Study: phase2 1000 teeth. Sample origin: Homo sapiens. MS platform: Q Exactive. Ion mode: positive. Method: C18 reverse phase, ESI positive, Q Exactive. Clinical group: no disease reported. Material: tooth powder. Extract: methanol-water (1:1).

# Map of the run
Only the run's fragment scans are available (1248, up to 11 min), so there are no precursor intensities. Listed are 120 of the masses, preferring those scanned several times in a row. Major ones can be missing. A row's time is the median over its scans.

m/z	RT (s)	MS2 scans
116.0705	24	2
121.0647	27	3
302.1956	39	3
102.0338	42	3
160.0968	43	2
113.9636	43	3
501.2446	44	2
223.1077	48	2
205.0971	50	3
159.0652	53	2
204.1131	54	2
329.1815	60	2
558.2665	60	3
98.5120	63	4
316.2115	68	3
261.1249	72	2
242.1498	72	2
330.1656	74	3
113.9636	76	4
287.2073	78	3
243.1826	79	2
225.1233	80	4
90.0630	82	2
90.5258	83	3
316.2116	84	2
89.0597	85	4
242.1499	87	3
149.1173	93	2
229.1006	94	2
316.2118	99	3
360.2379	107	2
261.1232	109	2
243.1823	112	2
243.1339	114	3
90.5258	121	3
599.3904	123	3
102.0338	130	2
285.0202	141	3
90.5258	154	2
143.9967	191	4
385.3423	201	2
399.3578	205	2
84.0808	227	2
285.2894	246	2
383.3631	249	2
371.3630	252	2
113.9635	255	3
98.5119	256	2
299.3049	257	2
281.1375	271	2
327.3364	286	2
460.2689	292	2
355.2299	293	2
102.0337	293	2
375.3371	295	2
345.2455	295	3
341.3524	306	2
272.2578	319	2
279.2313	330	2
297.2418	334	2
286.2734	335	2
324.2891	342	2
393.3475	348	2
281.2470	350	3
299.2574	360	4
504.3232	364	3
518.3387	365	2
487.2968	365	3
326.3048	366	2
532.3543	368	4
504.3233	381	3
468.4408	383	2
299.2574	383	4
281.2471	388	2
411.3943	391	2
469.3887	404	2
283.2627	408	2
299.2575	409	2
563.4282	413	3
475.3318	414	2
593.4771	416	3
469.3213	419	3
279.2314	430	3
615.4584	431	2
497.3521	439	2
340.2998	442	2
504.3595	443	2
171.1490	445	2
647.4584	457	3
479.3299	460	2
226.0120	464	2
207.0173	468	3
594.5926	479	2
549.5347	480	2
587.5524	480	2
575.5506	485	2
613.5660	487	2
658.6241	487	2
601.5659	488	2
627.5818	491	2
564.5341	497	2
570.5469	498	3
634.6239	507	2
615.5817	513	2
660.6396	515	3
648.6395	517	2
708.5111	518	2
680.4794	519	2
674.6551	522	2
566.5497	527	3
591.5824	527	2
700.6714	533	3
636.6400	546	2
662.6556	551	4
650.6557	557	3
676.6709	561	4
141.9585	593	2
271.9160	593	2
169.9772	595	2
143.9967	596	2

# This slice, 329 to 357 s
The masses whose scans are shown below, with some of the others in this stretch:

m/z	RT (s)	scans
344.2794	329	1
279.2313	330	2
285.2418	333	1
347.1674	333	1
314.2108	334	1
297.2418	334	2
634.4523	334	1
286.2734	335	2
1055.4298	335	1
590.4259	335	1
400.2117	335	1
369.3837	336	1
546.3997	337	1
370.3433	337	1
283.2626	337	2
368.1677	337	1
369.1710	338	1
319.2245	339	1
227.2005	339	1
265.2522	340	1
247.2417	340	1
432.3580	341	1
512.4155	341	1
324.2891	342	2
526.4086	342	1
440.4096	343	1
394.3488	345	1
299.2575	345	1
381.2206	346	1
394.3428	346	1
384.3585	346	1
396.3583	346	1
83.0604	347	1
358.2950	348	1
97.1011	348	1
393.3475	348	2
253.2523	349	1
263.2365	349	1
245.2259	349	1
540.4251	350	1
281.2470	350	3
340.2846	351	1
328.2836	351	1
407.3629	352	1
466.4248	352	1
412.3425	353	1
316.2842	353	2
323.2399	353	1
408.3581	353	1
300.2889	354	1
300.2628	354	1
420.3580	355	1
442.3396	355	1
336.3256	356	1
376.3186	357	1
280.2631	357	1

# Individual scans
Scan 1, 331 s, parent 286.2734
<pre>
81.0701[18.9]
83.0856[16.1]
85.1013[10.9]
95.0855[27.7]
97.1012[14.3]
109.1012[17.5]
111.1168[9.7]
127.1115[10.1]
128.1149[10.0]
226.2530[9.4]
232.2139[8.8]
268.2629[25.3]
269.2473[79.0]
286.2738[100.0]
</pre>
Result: [M+H]+ of C17H35NO2; probably Pentadecanoyl Ethanolamide, CCCCCCCCCCCCCCC(=O)NCCO or a near isomer.
Structure candidates for C17H35NO2 [M+H]+, most likely first: 10% Pentadecanoyl Ethanolamide, CCCCCCCCCCCCCCC(=O)NCCO; 90% not listed
Peaks: 81.0701: C6H9+; 83.0856: C6H11+; 85.1013: C6H13+; 95.0855: C7H11+; 97.1012: C7H13+; 109.1012: C8H13+; 111.1168: C8H15+; 127.1115: C8H15O+; 226.2530: C15H32N+; 268.2629: C17H34NO+; 269.2473: C17H33O2+; 286.2738: precursor

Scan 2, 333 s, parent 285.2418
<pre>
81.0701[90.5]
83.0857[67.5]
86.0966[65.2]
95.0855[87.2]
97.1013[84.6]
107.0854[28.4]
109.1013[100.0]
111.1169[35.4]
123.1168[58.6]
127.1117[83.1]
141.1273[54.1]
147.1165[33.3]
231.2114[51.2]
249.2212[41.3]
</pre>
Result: Neutral losses: 2 H2O to 249.2212, 3 H2O to 231.2114. By mass alone: 141.1273 C9H17O+, 127.1117 C8H15O+, 123.1168 C9H15+, 111.1169 C8H15+, 109.1013 C8H13+, 97.1013 C7H13+, 95.0855 C7H11+, 83.0857 C6H11+, 81.0701 C6H9+. Formula: undetermined. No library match.

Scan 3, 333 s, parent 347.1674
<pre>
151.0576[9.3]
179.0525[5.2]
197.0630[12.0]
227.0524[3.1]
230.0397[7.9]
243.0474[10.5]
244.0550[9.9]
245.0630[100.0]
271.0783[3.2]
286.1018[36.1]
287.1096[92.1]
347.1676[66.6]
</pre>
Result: Formula candidates: C20H27O3S+ 0.40. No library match.

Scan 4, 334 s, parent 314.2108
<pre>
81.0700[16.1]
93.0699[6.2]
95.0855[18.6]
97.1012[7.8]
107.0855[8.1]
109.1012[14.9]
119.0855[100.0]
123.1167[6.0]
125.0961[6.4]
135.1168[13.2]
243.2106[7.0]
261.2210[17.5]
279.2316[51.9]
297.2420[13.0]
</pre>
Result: Composition C20H28NO2+; not identified further. This scan alone may not settle the call.
Peaks: 81.0700: C6H9+; 93.0699: C7H9+; 95.0855: C7H11+; 97.1012: C7H13+; 107.0855: C8H11+; 109.1012: C8H13+; 119.0855: C9H11+; 123.1167: C9H15+; 125.0961: C8H13O+; 135.1168: C10H15+; 243.2106: C18H27+

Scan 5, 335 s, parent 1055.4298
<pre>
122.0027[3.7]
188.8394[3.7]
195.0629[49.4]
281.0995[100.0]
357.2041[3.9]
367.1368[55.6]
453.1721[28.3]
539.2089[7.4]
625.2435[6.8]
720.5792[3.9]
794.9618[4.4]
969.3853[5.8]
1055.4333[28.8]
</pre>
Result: Likely formula C48H72O24 ([M+Na]+, ion C48H72NaO24+). Class: Carboxylic acids and derivatives.
Structure candidates for C48H72O24 [M+Na]+, most likely first: 19% CC1CC(=O)OC(C)CC(=O)OC(C)CC(=O)OC(C)CC(=O)OC(C)CC(=O)OC(C)CC(=O)OC(C)CC(=O)OC(C)CC(=O)OC(C)CC(=O)OC(C)CC(=O)OC(C)CC(=O)OC(C)CC(=O)O1 (in silico); 81% not listed
Peaks: 195.0629: C8H12NaO4+; 281.0995: C12H18NaO6+; 367.1368: C16H24NaO8+; 453.1721: C20H30NaO10+; 625.2435: C28H42NaO14+; 1055.4333: precursor

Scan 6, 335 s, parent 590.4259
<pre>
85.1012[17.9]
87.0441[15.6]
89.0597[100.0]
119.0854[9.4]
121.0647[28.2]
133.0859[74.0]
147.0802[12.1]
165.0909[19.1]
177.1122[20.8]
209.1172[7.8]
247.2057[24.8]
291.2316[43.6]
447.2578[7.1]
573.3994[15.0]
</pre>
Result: [M+NH4]+ of C31H56O9; a weak lead is CCCCCCCCCc1ccc(OCCOCCOCCOCCOCCOCCOCCOCCO)cc1 or something close to it. Class: Phenol ethers.
Structure candidates for C31H56O9 [M+NH4]+, most likely first: 30% CCCCCCCCCc1ccc(OCCOCCOCCOCCOCCOCCOCCOCCO)cc1; 20% CCCCCCC(C)(C)c1ccc(OCCOCCOCCOCCOCCOCCOCCOCCO)cc1; 50% not listed
Peaks: 85.1012: C6H13+; 87.0441: C4H7O2+; 119.0854: C9H11+; 121.0647: C8H9O+; 147.0802: C10H11O+; 165.0909: C10H13O2+; 209.1172: C12H17O3+; 247.2057: C17H27O+; 291.2316: C19H31O2+; 447.2578: C22H39O9+; 573.3994: C31H57O9+

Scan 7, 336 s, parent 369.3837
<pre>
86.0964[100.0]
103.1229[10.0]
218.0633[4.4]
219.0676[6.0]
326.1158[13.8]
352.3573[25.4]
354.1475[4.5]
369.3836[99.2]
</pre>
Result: Likely formula C23H48N2O ([M+H]+, ion C23H49N2O+). Class: Fatty Acyls.
Structure candidates for C23H48N2O [M+H]+, most likely first: 8% N-(5-aminopentyl)octadecanamide, CCCCCCCCCCCCCCCCCC(=O)NCCCCCN (in silico); 92% not listed
Peaks: 86.0964: C5H12N+; 103.1229: C5H15N2+; 352.3573: C23H46NO+; 369.3836: precursor

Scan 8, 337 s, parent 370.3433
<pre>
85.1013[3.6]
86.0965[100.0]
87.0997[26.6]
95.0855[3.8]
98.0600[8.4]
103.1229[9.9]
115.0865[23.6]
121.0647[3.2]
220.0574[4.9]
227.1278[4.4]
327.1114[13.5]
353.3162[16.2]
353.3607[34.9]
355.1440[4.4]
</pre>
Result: Neutral losses: NH3 to 353.3162. By mass alone: 115.0865 C5H11N2O+, 103.1229 C5H15N2+, 98.0600 C5H8NO+, 86.0965 C5H12N+. Often a marker: 86.0965 (leucine or isoleucine immonium); isomers are possible. Formula: undetermined. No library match.

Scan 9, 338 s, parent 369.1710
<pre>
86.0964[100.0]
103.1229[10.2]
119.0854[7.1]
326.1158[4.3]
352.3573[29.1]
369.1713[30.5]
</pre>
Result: Likely formula C22H25NO2S ([M+H]+, ion C22H26NO2S+). The selected precursor is its M+1 isotope peak.

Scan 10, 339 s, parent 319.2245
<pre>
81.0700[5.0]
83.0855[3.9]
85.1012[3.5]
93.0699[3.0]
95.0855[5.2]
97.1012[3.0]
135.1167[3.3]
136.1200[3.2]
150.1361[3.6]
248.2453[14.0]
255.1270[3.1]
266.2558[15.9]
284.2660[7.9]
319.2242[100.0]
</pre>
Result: By mass alone: 135.1167 C10H15+, 97.1012 C7H13+, 95.0855 C7H11+, 93.0699 C7H9+, 85.1012 C6H13+, 83.0855 C6H11+, 81.0700 C6H9+. Formula: undetermined. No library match.

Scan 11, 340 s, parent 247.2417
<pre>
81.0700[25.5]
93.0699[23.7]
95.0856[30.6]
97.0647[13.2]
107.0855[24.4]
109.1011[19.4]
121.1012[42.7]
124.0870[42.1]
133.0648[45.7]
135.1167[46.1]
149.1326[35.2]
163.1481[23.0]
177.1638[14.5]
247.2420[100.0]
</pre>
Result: Composition C18H31+; not identified further.
Peaks: 81.0700: C6H9+; 93.0699: C7H9+; 95.0856: C7H11+; 107.0855: C8H11+; 109.1011: C8H13+; 121.1012: C9H13+; 135.1167: C10H15+; 149.1326: C11H17+; 163.1481: C12H19+; 177.1638: C13H21+; 247.2420: precursor

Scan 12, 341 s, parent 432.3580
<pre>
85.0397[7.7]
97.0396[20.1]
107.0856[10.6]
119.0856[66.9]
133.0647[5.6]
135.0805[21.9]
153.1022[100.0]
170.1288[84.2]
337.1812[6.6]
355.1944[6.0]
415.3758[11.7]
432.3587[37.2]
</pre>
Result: By mass alone: 170.1288 C8H16N3O+, 153.1022 C8H13N2O+, 135.0805 C9H11O+, 119.0856 C9H11+, 107.0856 C8H11+, 97.0396 C4H5N2O+, 85.0397 C3H5N2O+. Formula candidates: C26H46N3O2+ 0.42. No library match.

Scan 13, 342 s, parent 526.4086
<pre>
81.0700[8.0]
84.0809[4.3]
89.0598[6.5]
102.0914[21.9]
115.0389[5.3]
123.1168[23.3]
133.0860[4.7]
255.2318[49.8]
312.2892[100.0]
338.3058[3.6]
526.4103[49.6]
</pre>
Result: Formula candidates: C30H56NO6+ 0.87. Under C30H56NO6+: assigned ions: 312.2892 C19H38NO2+, 255.2318 C16H31O2+, 123.1168 C9H15+, 115.0389 C5H7O3+, 81.0700 C6H9+. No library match.

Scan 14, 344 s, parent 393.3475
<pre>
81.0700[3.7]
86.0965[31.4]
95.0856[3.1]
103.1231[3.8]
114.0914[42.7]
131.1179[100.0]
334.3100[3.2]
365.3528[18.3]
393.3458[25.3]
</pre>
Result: Likely formula C24H44N2O2 ([M+H]+, ion C24H45N2O2+).
Peaks: 86.0965: C5H12N+; 114.0914: C6H12NO+; 131.1179: C6H15N2O+; 365.3528: C23H45N2O+; 393.3458: precursor

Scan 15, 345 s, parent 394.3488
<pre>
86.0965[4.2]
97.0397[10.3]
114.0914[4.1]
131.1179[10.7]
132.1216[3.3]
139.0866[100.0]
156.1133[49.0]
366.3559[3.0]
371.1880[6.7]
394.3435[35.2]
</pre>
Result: Tentative composition C24H45N2O2+. The selected precursor is its M+1 isotope peak.

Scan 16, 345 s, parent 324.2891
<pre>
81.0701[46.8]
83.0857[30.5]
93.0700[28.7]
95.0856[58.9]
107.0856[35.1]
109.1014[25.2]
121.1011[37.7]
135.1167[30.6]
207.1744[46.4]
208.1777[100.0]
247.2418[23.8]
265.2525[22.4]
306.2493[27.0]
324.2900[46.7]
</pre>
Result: Likely formula C20H34O2 ([M+NH4]+, ion C20H38NO2+).
Peaks: 81.0701: C6H9+; 83.0857: C6H11+; 93.0700: C7H9+; 95.0856: C7H11+; 107.0856: C8H11+; 109.1014: C8H13+; 121.1011: C9H13+; 135.1167: C10H15+; 207.1744: C14H23O+; 247.2418: C18H31+; 265.2525: C18H33O+; 324.2900: precursor

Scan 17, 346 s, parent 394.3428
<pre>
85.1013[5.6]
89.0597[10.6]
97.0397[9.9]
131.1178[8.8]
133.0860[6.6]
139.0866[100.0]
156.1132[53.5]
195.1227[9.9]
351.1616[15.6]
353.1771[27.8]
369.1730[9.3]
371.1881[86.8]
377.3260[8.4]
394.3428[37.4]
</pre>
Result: By mass alone: 156.1132 C7H14N3O+, 139.0866 C7H11N2O+, 133.0860 C6H13O3+, 131.1178 C6H15N2O+, 97.0397 C4H5N2O+, 89.0597 C4H9O2+, 85.1013 C6H13+. Formula: undetermined. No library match.

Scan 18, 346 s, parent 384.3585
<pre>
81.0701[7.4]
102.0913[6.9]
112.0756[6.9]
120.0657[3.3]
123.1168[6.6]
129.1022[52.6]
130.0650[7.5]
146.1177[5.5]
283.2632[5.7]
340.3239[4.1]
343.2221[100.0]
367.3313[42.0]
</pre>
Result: Neutral losses: NH3 to 367.3313. By mass alone: 146.1177 C7H16NO2+, 130.0650 C9H8N+, 129.1022 C6H13N2O+, 123.1168 C9H15+, 112.0756 C6H10NO+, 102.0913 C5H12NO+, 81.0701 C6H9+. Formula: undetermined. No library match.

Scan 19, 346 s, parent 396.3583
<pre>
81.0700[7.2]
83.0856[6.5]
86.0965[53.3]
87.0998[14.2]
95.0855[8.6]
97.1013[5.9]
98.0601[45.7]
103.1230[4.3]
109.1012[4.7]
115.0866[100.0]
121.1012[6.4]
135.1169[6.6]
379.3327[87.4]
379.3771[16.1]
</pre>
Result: Likely formula C23H45N3O2 ([M+H]+, ion C23H46N3O2+).
Structure candidates for C23H45N3O2 [M+H]+, most likely first: 21% N-[2-(3-aminopropanoylamino)ethyl]octadec-9-enamide, CCCCCCCCC=CCCCCCCCC(=O)NCCNC(=O)CCN; 79% not listed
Peaks: 81.0700: C6H9+; 83.0856: C6H11+; 86.0965: C5H12N+; 95.0855: C7H11+; 97.1013: C7H13+; 98.0601: C5H8NO+; 103.1230: C5H15N2+; 109.1012: C8H13+; 115.0866: C5H11N2O+; 121.1012: C9H13+; 135.1169: C10H15+; 379.3327: C23H43N2O2+

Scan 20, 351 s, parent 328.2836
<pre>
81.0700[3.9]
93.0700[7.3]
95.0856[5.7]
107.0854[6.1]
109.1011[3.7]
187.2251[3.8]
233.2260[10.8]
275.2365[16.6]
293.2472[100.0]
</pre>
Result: Likely formula C19H34O3 ([M+NH4]+, ion C19H38NO3+).
Peaks: 93.0700: C7H9+; 95.0856: C7H11+; 107.0854: C8H11+; 233.2260: C17H29+; 275.2365: C19H31O+; 293.2472: C19H33O2+

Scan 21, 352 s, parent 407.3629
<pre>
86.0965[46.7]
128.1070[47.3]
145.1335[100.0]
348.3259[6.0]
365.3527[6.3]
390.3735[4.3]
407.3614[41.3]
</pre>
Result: Likely formula C25H46N2O2 ([M+H]+, ion C25H47N2O2+). Class: Carboximidic acids and derivatives.
Peaks: 86.0965: C5H12N+; 128.1070: C7H14NO+; 145.1335: C7H17N2O+; 348.3259: C23H42NO+; 365.3527: C23H45N2O+; 407.3614: precursor

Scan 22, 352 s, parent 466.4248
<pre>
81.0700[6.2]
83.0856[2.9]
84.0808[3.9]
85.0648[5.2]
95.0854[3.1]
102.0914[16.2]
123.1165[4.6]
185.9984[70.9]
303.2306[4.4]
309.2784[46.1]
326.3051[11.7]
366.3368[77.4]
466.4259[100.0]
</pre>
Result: Likely formula C29H55NO3 ([M+H]+, ion C29H56NO3+). Class: Fatty Acyls.
Structure candidates for C29H55NO3 [M+H]+, most likely first: 17% CCCCCCCCC=CCCCCCCCC(=O)OCCN1C(C)(C)CC(O)CC1(C)C (in silico); 83% not listed
Peaks: 81.0700: C6H9+; 84.0808: C5H10N+; 85.0648: C5H9O+; 102.0914: C5H12NO+; 123.1165: C9H15+; 309.2784: C20H37O2+; 326.3051: C20H40NO2+; 366.3368: C23H44NO2+; 466.4259: precursor

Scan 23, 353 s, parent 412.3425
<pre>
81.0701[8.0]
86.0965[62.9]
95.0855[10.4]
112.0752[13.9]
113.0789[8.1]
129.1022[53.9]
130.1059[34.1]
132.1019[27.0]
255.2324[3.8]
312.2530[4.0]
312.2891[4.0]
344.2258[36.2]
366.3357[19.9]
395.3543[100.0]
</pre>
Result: Tentative composition C24H46NO4+. Some main peaks are unassigned, so the spectrum may be mixed.

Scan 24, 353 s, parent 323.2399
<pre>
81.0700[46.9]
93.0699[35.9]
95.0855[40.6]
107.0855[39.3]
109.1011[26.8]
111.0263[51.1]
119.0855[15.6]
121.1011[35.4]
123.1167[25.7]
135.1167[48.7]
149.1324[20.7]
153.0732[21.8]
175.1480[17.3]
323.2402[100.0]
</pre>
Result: Best formula C20H34OS as [M+H]+; not identified further.
Peaks: 81.0700: C6H9+; 93.0699: C7H9+; 95.0855: C7H11+; 107.0855: C8H11+; 109.1011: C8H13+; 111.0263: C6H7S+; 119.0855: C9H11+; 121.1011: C9H13+; 123.1167: C9H15+; 135.1167: C10H15+; 149.1324: C11H17+; 153.0732: C9H13S+; 175.1480: C13H19+; 323.2402: precursor

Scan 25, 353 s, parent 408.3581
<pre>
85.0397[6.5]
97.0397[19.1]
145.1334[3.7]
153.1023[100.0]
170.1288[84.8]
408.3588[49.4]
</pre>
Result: Formula candidates: C24H46N3O2+ 0.80. Top candidate: [M+H]+ of C24H45N3O2. Under C24H46N3O2+: assigned ions: 170.1288 C8H16N3O+, 153.1023 C8H13N2O+, 97.0397 C4H5N2O+, 85.0397 C3H5N2O+. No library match.

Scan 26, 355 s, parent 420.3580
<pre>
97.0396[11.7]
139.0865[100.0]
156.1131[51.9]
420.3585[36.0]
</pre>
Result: Formula candidates: C25H46N3O2+ 0.83. Top candidate: [M+H]+ of C25H45N3O2. Under C25H46N3O2+: assigned product ions: 156.1131 C7H14N3O+, 139.0865 C7H11N2O+, 97.0396 C4H5N2O+. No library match.

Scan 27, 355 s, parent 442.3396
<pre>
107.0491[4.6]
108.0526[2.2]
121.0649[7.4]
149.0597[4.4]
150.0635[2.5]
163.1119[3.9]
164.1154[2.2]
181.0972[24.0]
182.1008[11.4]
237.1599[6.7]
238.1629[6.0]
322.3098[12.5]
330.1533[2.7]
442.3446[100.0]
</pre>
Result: By mass alone: 163.1119 C11H15O+, 121.0649 C8H9O+, 107.0491 C7H7O+. Formula: undetermined. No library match.

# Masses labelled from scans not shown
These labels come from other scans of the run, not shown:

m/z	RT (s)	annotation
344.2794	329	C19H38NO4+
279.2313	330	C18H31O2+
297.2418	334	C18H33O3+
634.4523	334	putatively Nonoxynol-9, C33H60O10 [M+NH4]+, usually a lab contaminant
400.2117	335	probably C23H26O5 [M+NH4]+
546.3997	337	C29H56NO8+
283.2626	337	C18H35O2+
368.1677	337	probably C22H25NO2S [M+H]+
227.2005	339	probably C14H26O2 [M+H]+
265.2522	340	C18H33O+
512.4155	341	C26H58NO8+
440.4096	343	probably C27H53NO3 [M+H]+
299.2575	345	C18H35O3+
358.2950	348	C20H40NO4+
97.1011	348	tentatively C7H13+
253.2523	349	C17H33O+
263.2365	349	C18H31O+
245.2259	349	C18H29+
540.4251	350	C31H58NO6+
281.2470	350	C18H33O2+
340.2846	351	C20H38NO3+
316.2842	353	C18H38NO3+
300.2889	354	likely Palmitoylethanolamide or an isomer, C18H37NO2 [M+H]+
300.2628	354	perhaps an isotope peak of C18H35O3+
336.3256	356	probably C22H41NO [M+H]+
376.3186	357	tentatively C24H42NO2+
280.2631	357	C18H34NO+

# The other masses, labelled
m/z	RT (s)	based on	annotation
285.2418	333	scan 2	unlabelled
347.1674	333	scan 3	unlabelled
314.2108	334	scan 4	probably C20H28NO2+
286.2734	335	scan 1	likely Pentadecanoyl Ethanolamide or an isomer, C17H35NO2 [M+H]+
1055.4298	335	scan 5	probably C48H72O24 [M+Na]+
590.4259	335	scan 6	tentatively CCCCCCCCCc1ccc(OCCOCCOCCOCCOCCOCCOCCOCCO)cc1 or an isomer, C31H56O9 [M+NH4]+, usually a lab contaminant
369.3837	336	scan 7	probably C23H48N2O [M+H]+
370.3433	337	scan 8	unlabelled
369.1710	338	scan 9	perhaps an isotope peak of C22H26NO2S+
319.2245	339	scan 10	unlabelled
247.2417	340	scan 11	C18H31+
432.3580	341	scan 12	unlabelled
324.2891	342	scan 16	probably C20H34O2 [M+NH4]+
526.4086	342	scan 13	unlabelled
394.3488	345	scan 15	perhaps an isotope peak of C24H45N2O2+
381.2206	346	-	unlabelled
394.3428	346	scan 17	unlabelled
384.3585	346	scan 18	unlabelled
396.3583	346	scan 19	probably C23H45N3O2 [M+H]+
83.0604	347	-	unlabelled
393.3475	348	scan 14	probably C24H44N2O2 [M+H]+
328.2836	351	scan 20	probably C19H34O3 [M+NH4]+
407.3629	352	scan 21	probably C25H46N2O2 [M+H]+
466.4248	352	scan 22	probably C29H55NO3 [M+H]+
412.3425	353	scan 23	tentatively C24H46NO4+ (the spectrum may be mixed)
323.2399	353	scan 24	probably C20H34OS [M+H]+
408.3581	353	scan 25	unlabelled
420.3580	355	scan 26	unlabelled
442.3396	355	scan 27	unlabelled